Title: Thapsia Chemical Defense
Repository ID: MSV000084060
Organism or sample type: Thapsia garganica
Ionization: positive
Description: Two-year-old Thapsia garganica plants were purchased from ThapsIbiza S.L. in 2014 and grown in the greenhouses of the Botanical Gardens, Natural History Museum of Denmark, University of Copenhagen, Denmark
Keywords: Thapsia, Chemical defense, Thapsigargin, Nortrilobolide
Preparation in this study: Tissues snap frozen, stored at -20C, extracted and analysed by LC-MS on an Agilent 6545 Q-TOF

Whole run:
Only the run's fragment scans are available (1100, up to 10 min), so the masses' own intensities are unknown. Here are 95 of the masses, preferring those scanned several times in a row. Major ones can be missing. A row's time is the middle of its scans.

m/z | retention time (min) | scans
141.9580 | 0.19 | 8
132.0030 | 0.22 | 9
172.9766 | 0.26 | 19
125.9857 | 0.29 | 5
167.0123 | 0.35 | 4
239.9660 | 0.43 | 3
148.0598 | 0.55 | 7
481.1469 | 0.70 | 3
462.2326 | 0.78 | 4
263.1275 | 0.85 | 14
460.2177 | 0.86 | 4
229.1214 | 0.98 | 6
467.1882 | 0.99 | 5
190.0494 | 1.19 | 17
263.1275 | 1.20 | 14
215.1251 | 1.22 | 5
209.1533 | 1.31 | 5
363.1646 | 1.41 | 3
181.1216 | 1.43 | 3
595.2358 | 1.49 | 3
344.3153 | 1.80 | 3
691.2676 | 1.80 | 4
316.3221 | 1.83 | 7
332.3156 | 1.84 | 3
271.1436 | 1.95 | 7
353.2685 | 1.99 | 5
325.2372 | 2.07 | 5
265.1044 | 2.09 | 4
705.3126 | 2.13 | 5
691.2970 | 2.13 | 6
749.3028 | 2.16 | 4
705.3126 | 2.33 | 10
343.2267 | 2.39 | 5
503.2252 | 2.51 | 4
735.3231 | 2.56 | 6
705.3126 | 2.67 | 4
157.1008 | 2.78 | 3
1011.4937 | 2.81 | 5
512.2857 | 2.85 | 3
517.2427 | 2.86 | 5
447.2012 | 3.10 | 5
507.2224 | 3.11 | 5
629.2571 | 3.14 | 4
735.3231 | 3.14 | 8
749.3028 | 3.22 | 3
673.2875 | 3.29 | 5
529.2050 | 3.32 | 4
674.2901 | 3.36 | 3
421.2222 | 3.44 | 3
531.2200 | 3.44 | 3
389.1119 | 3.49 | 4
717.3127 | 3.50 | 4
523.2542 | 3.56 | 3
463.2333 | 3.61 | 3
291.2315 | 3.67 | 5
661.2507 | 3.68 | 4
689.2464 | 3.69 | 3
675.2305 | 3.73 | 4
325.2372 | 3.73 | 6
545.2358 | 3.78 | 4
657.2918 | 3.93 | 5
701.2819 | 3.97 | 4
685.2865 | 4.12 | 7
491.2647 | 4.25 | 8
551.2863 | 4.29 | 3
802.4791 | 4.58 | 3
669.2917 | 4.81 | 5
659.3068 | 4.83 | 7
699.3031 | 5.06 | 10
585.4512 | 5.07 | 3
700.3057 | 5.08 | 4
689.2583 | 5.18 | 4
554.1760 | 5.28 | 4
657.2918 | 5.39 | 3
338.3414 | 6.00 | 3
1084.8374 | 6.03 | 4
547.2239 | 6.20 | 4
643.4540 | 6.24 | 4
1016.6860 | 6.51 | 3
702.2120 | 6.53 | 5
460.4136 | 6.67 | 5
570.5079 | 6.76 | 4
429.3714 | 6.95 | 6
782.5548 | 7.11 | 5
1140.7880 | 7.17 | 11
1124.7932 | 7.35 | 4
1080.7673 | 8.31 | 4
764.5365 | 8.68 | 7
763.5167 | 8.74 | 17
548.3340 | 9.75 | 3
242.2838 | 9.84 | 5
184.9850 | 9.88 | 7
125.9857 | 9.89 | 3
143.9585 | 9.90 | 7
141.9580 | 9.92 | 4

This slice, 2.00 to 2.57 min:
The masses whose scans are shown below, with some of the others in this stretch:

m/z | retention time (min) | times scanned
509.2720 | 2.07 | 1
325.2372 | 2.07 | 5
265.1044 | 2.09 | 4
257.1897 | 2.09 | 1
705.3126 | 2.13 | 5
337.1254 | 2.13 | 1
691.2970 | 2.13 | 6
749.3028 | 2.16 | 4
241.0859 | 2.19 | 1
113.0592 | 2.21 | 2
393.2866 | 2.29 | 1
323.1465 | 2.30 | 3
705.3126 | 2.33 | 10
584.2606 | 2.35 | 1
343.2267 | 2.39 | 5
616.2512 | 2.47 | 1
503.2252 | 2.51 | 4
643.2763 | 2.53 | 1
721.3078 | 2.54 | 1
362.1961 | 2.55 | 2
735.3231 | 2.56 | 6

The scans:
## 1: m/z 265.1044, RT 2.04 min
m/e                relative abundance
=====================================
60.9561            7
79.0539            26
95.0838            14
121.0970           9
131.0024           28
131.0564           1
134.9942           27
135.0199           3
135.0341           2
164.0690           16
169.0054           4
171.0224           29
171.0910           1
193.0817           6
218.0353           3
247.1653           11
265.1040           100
Ion formula probably C12H18NaO5+. A better scan would help confirm this.

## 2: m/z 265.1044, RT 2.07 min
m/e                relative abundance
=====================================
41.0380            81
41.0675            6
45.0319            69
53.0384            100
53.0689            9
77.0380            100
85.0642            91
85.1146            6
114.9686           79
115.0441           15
Ion formula probably C12H18NaO5+. A better scan would help confirm this. (p = 0.74).
Peak formulas, by exact mass:
  85.0642: C5H9O+ (loss of C7H9NaO4)
  77.0380: C6H5+ (loss of C6H13NaO5)
  53.0384: C4H5+
  41.0380: C3H5+

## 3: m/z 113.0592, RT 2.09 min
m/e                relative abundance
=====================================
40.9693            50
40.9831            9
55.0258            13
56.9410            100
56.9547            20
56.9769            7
Ion formula probably C6H9O2+. Much of the strong signal is not assigned to this ion.

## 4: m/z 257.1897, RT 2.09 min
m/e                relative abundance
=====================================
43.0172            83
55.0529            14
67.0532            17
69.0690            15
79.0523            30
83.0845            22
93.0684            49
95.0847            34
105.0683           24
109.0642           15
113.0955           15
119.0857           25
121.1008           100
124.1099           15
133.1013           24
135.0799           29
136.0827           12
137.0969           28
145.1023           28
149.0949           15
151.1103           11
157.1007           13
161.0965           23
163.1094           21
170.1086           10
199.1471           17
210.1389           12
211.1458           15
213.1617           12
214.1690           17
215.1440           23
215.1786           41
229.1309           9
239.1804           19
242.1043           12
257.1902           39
Ion formula C18H25O+; adduct and structure open. (p = 0.96).
Peak formulas, by exact mass:
  257.1902: precursor
  239.1804: C18H23+ (loss of H2O)
  215.1786: C16H23+ (loss of C2H2O)
  215.1440: C15H19O+ (loss of C3H6)
  213.1617: C16H21+ (loss of C2H4O)
  210.1389: C16H18+•
  199.1471: C15H19+ (loss of C3H6O)
  161.0965: C11H13O+ (loss of C7H12)
  157.1007: C12H13+ (loss of C6H12O)
  151.1103: C10H15O+ (loss of C8H10)
  149.0949: C10H13O+ (loss of C8H12)
  137.0969: C9H13O+ (loss of C9H12)
  135.0799: C9H11O+ (loss of C9H14)
  133.1013: C10H13+ (loss of C8H12O)
  121.1008: C9H13+ (loss of C9H12O)
  119.0857: C9H11+ (loss of C9H14O)
  113.0955: C7H13O+ (loss of C11H12)
  109.0642: C7H9O+ (loss of C11H16)
  95.0847: C7H11+ (loss of C11H14O)
  93.0684: C7H9+ (loss of C11H16O)
  83.0845: C6H11+ (loss of C12H14O)
  69.0690: C5H9+ (loss of C13H16O)
  67.0532: C5H7+ (loss of C13H18O)
  43.0172: C2H3O+

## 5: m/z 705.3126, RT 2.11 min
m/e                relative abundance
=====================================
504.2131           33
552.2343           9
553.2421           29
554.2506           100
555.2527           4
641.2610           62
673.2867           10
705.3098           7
Neutral losses: CH4O to 673.2867. Formula candidates: C38H49N4O5S2+, score 0.21. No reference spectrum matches.

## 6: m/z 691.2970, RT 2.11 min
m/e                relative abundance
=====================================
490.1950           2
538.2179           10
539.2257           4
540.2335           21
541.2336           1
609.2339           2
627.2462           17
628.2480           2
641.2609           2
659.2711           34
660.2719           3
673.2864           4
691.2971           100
Likely formula C36H42N4O10 ([M+H]+, ion C36H43N4O10+). (p = 0.78). Class: Tetrapyrroles and derivatives.
Peak formulas, by exact mass:
  691.2971: precursor
  673.2864: C36H41N4O9+ (loss of H2O)
  659.2711: C35H39N4O9+ (loss of CH4O)
  641.2609: C35H37N4O8+
  627.2462: C34H35N4O8+
  609.2339: C34H33N4O7+
  541.2336: C32H33N2O6+ (loss of C4H10N2O4)
  490.1950: C27H28N3O6+
Ranked candidates for C36H42N4O10 [M+H]+:
  COC(=O)CCC1C(=C2c3[nH]c(Cc4[nH]c(C=O)c(C)c4CCO)c(C)c3C(=O)C2C(=O)OC)N=C(C=C2NC(=O)C(C(O)CO)=C2C)C1C (in silico) (17%)
  none of these (83%)

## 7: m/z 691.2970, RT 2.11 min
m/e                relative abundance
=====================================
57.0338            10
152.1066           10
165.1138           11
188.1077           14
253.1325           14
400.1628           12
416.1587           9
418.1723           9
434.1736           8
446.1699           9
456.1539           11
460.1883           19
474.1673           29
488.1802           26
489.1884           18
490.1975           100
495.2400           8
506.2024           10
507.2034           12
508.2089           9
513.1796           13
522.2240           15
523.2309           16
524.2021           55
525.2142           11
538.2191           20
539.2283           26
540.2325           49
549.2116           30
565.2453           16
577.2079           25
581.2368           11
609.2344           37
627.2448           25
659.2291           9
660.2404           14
Likely formula C36H42N4O10 ([M+H]+, ion C36H43N4O10+). A better scan would help confirm this. (p = 0.74).
Peak formulas, by exact mass:
  627.2448: C34H35N4O8+
  609.2344: C34H33N4O7+
  549.2116: C31H33O9+ (loss of C5H10N4O)
  540.2325: C28H34N3O8+ (loss of C8H9NO2)
  513.1796: C33H25N2O4+
  506.2024: C25H32NO10+ (loss of C11H11N3)
  490.1975: C27H28N3O6+
  488.1802: C27H26N3O6+
  474.1673: C26H24N3O6+
  456.1539: C26H22N3O5+
  446.1699: C25H24N3O5+
  416.1587: C24H22N3O4+
  400.1628: C24H22N3O3+
  253.1325: C16H17N2O+
  188.1077: C12H14NO+
  165.1138: C8H13N4+
  152.1066: C9H14NO+
  57.0338: C3H5O+
Ranked candidates for C36H42N4O10 [M+H]+:
  COC(=O)CCC1C(=C2c3[nH]c(Cc4[nH]c(C=O)c(C)c4CCO)c(C)c3C(=O)C2C(=O)OC)N=C(C=C2NC(=O)C(C(O)CO)=C2C)C1C (in silico) (12%)
  none of these (88%)

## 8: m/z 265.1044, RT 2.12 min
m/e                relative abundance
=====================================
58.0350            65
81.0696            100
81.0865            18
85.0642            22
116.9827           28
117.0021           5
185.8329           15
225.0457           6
Ion formula probably C12H18NaO5+. A better scan would help confirm this. (p = 0.84).
Peak formulas, by exact mass:
  116.9827: C3HO5+ (loss of C9H17Na)
  85.0642: C5H9O+ (loss of C7H9NaO4)
  81.0696: C6H9+ (loss of C6H9NaO5)

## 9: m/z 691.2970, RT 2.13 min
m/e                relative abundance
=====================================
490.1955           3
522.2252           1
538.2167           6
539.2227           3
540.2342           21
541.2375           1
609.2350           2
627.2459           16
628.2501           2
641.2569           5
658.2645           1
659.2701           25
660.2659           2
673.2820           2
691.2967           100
Likely formula C36H42N4O10 ([M+H]+, ion C36H43N4O10+). (p = 0.79). Class: Tetrapyrroles and derivatives.
Peak formulas, by exact mass:
  691.2967: precursor
  673.2820: C36H41N4O9+ (loss of H2O)
  659.2701: C35H39N4O9+ (loss of CH4O)
  641.2569: C35H37N4O8+
  627.2459: C34H35N4O8+
  609.2350: C34H33N4O7+
  538.2167: C28H32N3O8+ (loss of C8H11NO2)
  490.1955: C27H28N3O6+
Ranked candidates for C36H42N4O10 [M+H]+:
  COC(=O)CCC1C(=C2c3[nH]c(Cc4[nH]c(C=O)c(C)c4CCO)c(C)c3C(=O)C2C(=O)OC)N=C(C=C2NC(=O)C(C(O)CO)=C2C)C1C (in silico) (17%)
  none of these (83%)

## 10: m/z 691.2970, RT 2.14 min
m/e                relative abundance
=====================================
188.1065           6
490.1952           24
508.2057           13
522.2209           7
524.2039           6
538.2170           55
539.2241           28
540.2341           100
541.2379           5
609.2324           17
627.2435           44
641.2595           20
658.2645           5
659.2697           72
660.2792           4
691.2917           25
Likely formula C36H42N4O10 ([M+H]+, ion C36H43N4O10+). (p = 0.78). Class: Tetrapyrroles and derivatives.
Peak formulas, by exact mass:
  691.2917: precursor
  659.2697: C35H39N4O9+ (loss of CH4O)
  641.2595: C35H37N4O8+
  627.2435: C34H35N4O8+
  609.2324: C34H33N4O7+
  522.2209: C28H32N3O7+ (loss of C8H11NO3)
  508.2057: C27H30N3O7+ (loss of C9H13NO3)
  490.1952: C27H28N3O6+
  188.1065: C12H14NO+
Ranked candidates for C36H42N4O10 [M+H]+:
  COC(=O)CCC1C(=C2c3[nH]c(Cc4[nH]c(C=O)c(C)c4CCO)c(C)c3C(=O)C2C(=O)OC)N=C(C=C2NC(=O)C(C(O)CO)=C2C)C1C (in silico) (17%)
  none of these (83%)

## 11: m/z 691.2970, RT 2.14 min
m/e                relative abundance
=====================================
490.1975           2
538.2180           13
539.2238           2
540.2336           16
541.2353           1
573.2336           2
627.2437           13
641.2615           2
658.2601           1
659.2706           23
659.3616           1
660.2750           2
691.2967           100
Likely formula C36H42N4O10 ([M+H]+, ion C36H43N4O10+). (p = 0.77). Class: Tetrapyrroles and derivatives.
Peak formulas, by exact mass:
  691.2967: precursor
  659.2706: C35H39N4O9+ (loss of CH4O)
  641.2615: C35H37N4O8+
  627.2437: C34H35N4O8+
  573.2336: C31H33N4O7+ (loss of C5H10O3)
  490.1975: C27H28N3O6+
Ranked candidates for C36H42N4O10 [M+H]+:
  COC(=O)CCC1C(=C2c3[nH]c(Cc4[nH]c(C=O)c(C)c4CCO)c(C)c3C(=O)C2C(=O)OC)N=C(C=C2NC(=O)C(C(O)CO)=C2C)C1C (in silico) (17%)
  none of these (83%)

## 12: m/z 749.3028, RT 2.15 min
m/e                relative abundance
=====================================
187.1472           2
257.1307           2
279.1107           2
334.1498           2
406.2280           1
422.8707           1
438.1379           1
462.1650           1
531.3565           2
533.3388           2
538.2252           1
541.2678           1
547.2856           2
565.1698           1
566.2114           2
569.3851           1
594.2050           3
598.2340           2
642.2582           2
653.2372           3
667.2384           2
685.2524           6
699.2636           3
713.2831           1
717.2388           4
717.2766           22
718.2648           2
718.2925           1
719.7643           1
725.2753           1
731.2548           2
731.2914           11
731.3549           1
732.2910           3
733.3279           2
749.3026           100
Likely formula C38H44N4O12 ([M+H]+, ion C38H45N4O12+). (p = 0.72). Class: Tetrapyrroles and derivatives.
Peak formulas, by exact mass:
  749.3026: precursor
  731.2914: C38H43N4O11+ (loss of H2O)
  717.2766: C37H41N4O11+ (loss of CH4O)
  713.2831: C38H41N4O10+ (loss of 2 H2O)
  699.2636: C37H39N4O10+
  685.2524: C36H37N4O10+
  667.2384: C36H35N4O9+
  594.2050: C30H32N3O10+ (loss of C8H13NO2)
  566.2114: C29H32N3O9+ (loss of C9H13NO3)
  565.1698: C30H29O11+ (loss of C8H16N4O)
  538.2252: C26H36NO11+
  462.1650: C25H24N3O6+
  438.1379: C20H24NO10+
  406.2280: C28H28N3+
  334.1498: C14H24NO8+
  279.1107: C17H15N2O2+
  257.1307: C20H17+
  187.1472: C14H19+
Ranked candidates for C38H44N4O12 [M+H]+:
  COC(=O)CCC1=C(C)C2=NC1C=C1N=C(C=C3NC(=CC4=NC(=C2)C(=O)C4(C)CC(=O)OC)C(=O)C3(C)CC(=O)OC)C(C)(O)C1(O)CCC(=O)OC (38%)
  COC(=O)CCc1c(C)c2cc3[nH]c(cc4nc(cc5nc(cc1[nH]2)C(O)(CCC(=O)OC)C5(C)O)C(=O)C4(C)CC(=O)OC)C(=O)C3(C)CC(=O)OC (26%)
  none of these (36%)

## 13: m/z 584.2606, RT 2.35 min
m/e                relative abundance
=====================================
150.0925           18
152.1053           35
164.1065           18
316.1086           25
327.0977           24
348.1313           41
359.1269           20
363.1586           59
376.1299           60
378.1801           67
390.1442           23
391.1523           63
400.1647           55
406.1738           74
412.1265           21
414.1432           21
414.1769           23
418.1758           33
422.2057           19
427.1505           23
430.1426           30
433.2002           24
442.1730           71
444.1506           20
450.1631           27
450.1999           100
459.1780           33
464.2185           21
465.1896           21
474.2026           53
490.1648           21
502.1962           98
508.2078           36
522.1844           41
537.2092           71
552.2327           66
Neutral losses: CH4O to 552.2327, C6H10O5 to 422.2057. Formula: undetermined. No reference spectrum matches.

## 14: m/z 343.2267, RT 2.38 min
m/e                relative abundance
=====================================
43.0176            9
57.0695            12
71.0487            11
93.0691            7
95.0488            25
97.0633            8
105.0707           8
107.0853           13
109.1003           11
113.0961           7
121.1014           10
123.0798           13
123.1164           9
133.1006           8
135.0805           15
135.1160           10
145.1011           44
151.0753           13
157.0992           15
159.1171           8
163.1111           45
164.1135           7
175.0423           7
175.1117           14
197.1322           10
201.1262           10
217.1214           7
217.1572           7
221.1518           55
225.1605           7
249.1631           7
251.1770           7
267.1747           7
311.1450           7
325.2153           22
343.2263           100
Ion formula C22H31O3+; adduct and structure open. (p = 1.00). Class: Steroids and steroid derivatives.
Peak formulas, by exact mass:
  343.2263: precursor
  325.2153: C22H29O2+ (loss of H2O)
  267.1747: C19H23O+ (loss of C3H8O2)
  251.1770: C19H23+ (loss of C3H8O3)
  249.1631: C19H21+
  221.1518: C14H21O2+ (loss of C8H10O)
  217.1572: C15H21O+ (loss of C7H10O2)
  217.1214: C14H17O2+ (loss of C8H14O)
  201.1262: C14H17O+ (loss of C8H14O2)
  197.1322: C15H17+ (loss of C7H14O3)
  175.1117: C12H15O+ (loss of C10H16O2)
  163.1111: C11H15O+ (loss of C11H16O2)
  159.1171: C12H15+ (loss of C10H16O3)
  151.0753: C9H11O2+ (loss of C13H20O)
  145.1011: C11H13+ (loss of C11H18O3)
  135.1160: C10H15+
  135.0805: C9H11O+
  133.1006: C10H13+
  123.1164: C9H15+
  123.0798: C8H11O+
  121.1014: C9H13+
  113.0961: C7H13O+
  109.1003: C8H13+
  107.0853: C8H11+
  105.0707: C8H9+
  95.0488: C6H7O+
  93.0691: C7H9+
  71.0487: C4H7O+
  57.0695: C4H9+
  43.0176: C2H3O+

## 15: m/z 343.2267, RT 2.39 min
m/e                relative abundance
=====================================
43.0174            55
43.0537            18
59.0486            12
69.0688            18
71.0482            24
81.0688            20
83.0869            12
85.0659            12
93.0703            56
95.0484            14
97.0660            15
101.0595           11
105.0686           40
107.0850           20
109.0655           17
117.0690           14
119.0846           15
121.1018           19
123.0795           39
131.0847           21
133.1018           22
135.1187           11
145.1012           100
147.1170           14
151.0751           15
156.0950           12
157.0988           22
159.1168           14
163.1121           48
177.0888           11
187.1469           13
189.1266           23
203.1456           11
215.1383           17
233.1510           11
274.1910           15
Ion formula C22H31O3+; adduct and structure open. (p = 1.00).
Peak formulas, by exact mass:
  274.1910: C18H26O2+•
  189.1266: C13H17O+ (loss of C9H14O2)
  187.1469: C14H19+ (loss of C8H12O3)
  163.1121: C11H15O+ (loss of C11H16O2)
  159.1168: C12H15+ (loss of C10H16O3)
  151.0751: C9H11O2+ (loss of C13H20O)
  147.1170: C11H15+ (loss of C11H16O3)
  145.1012: C11H13+ (loss of C11H18O3)
  133.1018: C10H13+
  131.0847: C10H11+
  123.0795: C8H11O+
  121.1018: C9H13+
  119.0846: C9H11+
  117.0690: C9H9+
  109.0655: C7H9O+
  107.0850: C8H11+
  105.0686: C8H9+
  101.0595: C5H9O2+
  95.0484: C6H7O+
  93.0703: C7H9+
  81.0688: C6H9+
  71.0482: C4H7O+
  69.0688: C5H9+
  59.0486: C3H7O+
  43.0537: C3H7+
  43.0174: C2H3O+
Ranked candidates for C22H30O3 [M+H]+:
  6alpha-Methylpregn-4-ene-3,11,20-trione, CC(=O)C1CCC2C3CC(C)C4=CC(=O)CCC4(C)C3C(=O)CC12C (17%)
  CC(=O)C1CCC2C3CC(C)C4=CC(=O)CCC4(C)C34OC4CC12C (9%)
  C=C1CC2C(CCC3(C)C2CCC3(O)C(C)=O)C2(C)CCC(=O)C=C12 (7%)
  2alpha-Methylpregn-4-ene-3,11,20-trione, CC(=O)C1CCC2C3CCC4=CC(=O)C(C)CC4(C)C3C(=O)CC12C (6%)
  COC1=CC2=CCC3C(C(=O)CC4(C)C(C(C)=O)CCC34)C2(C)CC1 (6%)
  none of these (55%)

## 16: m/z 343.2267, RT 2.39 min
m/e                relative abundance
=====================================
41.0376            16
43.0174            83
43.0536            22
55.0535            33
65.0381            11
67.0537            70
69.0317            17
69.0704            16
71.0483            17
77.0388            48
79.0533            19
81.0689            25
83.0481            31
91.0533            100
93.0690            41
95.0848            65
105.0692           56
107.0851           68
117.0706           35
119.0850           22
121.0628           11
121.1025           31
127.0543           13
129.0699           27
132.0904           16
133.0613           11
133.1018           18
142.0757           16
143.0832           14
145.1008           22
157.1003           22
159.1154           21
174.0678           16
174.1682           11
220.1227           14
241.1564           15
Likely formula C22H30O3 ([M+H]+, ion C22H31O3+). (p = 1.00).
Peak formulas, by exact mass:
  241.1564: C17H21O+ (loss of C5H10O2)
  174.0678: C11H10O2+•
  159.1154: C12H15+ (loss of C10H16O3)
  157.1003: C12H13+ (loss of C10H18O3)
  145.1008: C11H13+ (loss of C11H18O3)
  133.1018: C10H13+
  129.0699: C10H9+
  127.0543: C10H7+
  119.0850: C9H11+
  117.0706: C9H9+
  107.0851: C8H11+
  105.0692: C8H9+
  95.0848: C7H11+
  93.0690: C7H9+
  91.0533: C7H7+
  83.0481: C5H7O+
  81.0689: C6H9+
  79.0533: C6H7+
  77.0388: C6H5+
  71.0483: C4H7O+
  69.0704: C5H9+
  67.0537: C5H7+
  65.0381: C5H5+
  55.0535: C4H7+
  43.0536: C3H7+
  43.0174: C2H3O+
  41.0376: C3H5+
Ranked candidates for C22H30O3 [M+H]+:
  megestrol, CC(=O)C1(O)CCC2C3C=C(C)C4=CC(=O)CCC4(C)C3CCC21C (37%)
  6alpha-Methylpregn-4-ene-3,11,20-trione, CC(=O)C1CCC2C3CC(C)C4=CC(=O)CCC4(C)C3C(=O)CC12C (14%)
  CC(=O)C1CCC2C3CC(C)C4=CC(=O)CC(=O)C4(C)C3CCC12C (8%)
  CC(=O)C1CCC2C3CC(C)C4=CC(=O)CCC4(C)C34OC4CC12C (8%)
  C#CC1(O)CCC2C3CCC4=CC(OC(C)=O)CCC4C3CCC21C (7%)
  none of these (26%)

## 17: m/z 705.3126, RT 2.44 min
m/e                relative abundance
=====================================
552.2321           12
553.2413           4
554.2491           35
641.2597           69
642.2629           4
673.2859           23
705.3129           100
Neutral losses: CH4O to 673.2859. Formula candidates: C37H45N4O10+, score 0.12. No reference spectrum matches.

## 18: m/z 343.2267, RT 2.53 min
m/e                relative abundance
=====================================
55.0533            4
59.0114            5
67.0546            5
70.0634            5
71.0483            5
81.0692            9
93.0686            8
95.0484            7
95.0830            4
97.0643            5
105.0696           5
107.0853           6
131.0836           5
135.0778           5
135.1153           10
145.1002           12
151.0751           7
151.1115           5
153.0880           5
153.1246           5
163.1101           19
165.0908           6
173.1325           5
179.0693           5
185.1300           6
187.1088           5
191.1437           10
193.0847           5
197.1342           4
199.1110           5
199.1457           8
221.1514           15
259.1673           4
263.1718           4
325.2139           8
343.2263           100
The ion is best explained as C22H31O3+.
Peak formulas, by exact mass:
  343.2263: precursor
  325.2139: C22H29O2+ (loss of H2O)
  259.1673: C17H23O2+ (loss of C5H8O)
  221.1514: C14H21O2+ (loss of C8H10O)
  199.1110: C14H15O+ (loss of C8H16O2)
  193.0847: C11H13O3+ (loss of C11H18)
  191.1437: C13H19O+ (loss of C9H12O2)
  179.0693: C10H11O3+ (loss of C12H20)
  173.1325: C13H17+ (loss of C9H14O3)
  165.0908: C10H13O2+ (loss of C12H18O)
  163.1101: C11H15O+ (loss of C11H16O2)
  151.1115: C10H15O+ (loss of C12H16O2)
  151.0751: C9H11O2+ (loss of C13H20O)
  145.1002: C11H13+ (loss of C11H18O3)
  135.1153: C10H15+
  107.0853: C8H11+
  105.0696: C8H9+
  97.0643: C6H9O+
  95.0484: C6H7O+
  93.0686: C7H9+
  81.0692: C6H9+
  71.0483: C4H7O+
  67.0546: C5H7+
  59.0114: C2H3O2+
  55.0533: C4H7+

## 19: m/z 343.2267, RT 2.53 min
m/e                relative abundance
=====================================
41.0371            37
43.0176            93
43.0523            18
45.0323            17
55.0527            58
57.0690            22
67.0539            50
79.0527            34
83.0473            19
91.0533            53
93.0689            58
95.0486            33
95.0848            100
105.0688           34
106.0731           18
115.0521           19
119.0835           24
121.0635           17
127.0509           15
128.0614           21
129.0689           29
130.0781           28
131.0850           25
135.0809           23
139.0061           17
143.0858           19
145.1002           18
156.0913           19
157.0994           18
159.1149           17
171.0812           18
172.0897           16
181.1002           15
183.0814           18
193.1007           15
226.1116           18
Likely formula C22H30O3 ([M+H]+, ion C22H31O3+). (p = 0.85).
Peak formulas, by exact mass:
  181.1002: C14H13+ (loss of C8H18O3)
  171.0812: C12H11O+ (loss of C10H20O2)
  145.1002: C11H13+ (loss of C11H18O3)
  143.0858: C11H11+
  135.0809: C9H11O+
  131.0850: C10H11+
  130.0781: C10H10+•
  129.0689: C10H9+
  128.0614: C10H8+•
  121.0635: C8H9O+
  105.0688: C8H9+
  95.0848: C7H11+
  95.0486: C6H7O+
  93.0689: C7H9+
  91.0533: C7H7+
  67.0539: C5H7+
  57.0690: C4H9+
  45.0323: C2H5O+
  43.0176: C2H3O+
Ranked candidates:
  megestrol, CC(=O)C1(O)CCC2C3C=C(C)C4=CC(=O)CCC4(C)C3CCC21C as [M+H]+ (36%)
  6alpha-Methylpregn-4-ene-3,11,20-trione, CC(=O)C1CCC2C3CC(C)C4=CC(=O)CCC4(C)C3C(=O)CC12C as [M+H]+ (26%)
  CC(=O)C1CCC2C3CC(C)C4=CC(=O)CC(=O)C4(C)C3CCC12C as [M+H]+ (11%)
  Iloprost, CC#CCC(C)C(O)C=CC1C(O)CC2CC(=CCCCC(=O)O)CC21 as [M+H-H2O]+ (8%)
  CC(=O)C1C(C)CC2C3CC(=O)C4=CC(=O)CCC4(C)C3CCC21C as [M+H]+ (6%)
  none of these (13%)

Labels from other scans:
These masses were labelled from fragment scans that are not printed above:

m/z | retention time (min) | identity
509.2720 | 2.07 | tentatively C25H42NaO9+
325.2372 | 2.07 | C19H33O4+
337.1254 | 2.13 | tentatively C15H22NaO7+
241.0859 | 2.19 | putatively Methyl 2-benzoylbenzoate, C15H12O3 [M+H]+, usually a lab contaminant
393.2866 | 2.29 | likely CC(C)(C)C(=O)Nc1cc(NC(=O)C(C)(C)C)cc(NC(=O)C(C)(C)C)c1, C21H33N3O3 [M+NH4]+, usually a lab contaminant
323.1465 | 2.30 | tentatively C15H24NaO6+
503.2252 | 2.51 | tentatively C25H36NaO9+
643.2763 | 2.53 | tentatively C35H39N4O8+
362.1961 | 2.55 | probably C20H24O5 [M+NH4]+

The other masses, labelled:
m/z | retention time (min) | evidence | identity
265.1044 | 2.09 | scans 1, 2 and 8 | tentatively C12H18NaO5+
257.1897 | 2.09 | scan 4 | C18H25O+
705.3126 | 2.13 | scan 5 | no label
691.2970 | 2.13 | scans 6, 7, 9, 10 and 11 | probably C36H42N4O10 [M+H]+
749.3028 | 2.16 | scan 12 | probably C38H44N4O12 [M+H]+
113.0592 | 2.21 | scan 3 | tentatively C6H9O2+ (the spectrum may be mixed)
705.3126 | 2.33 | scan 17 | no label
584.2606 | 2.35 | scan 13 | no label
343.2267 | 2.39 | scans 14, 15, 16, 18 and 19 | probably C22H30O3 [M+H]+
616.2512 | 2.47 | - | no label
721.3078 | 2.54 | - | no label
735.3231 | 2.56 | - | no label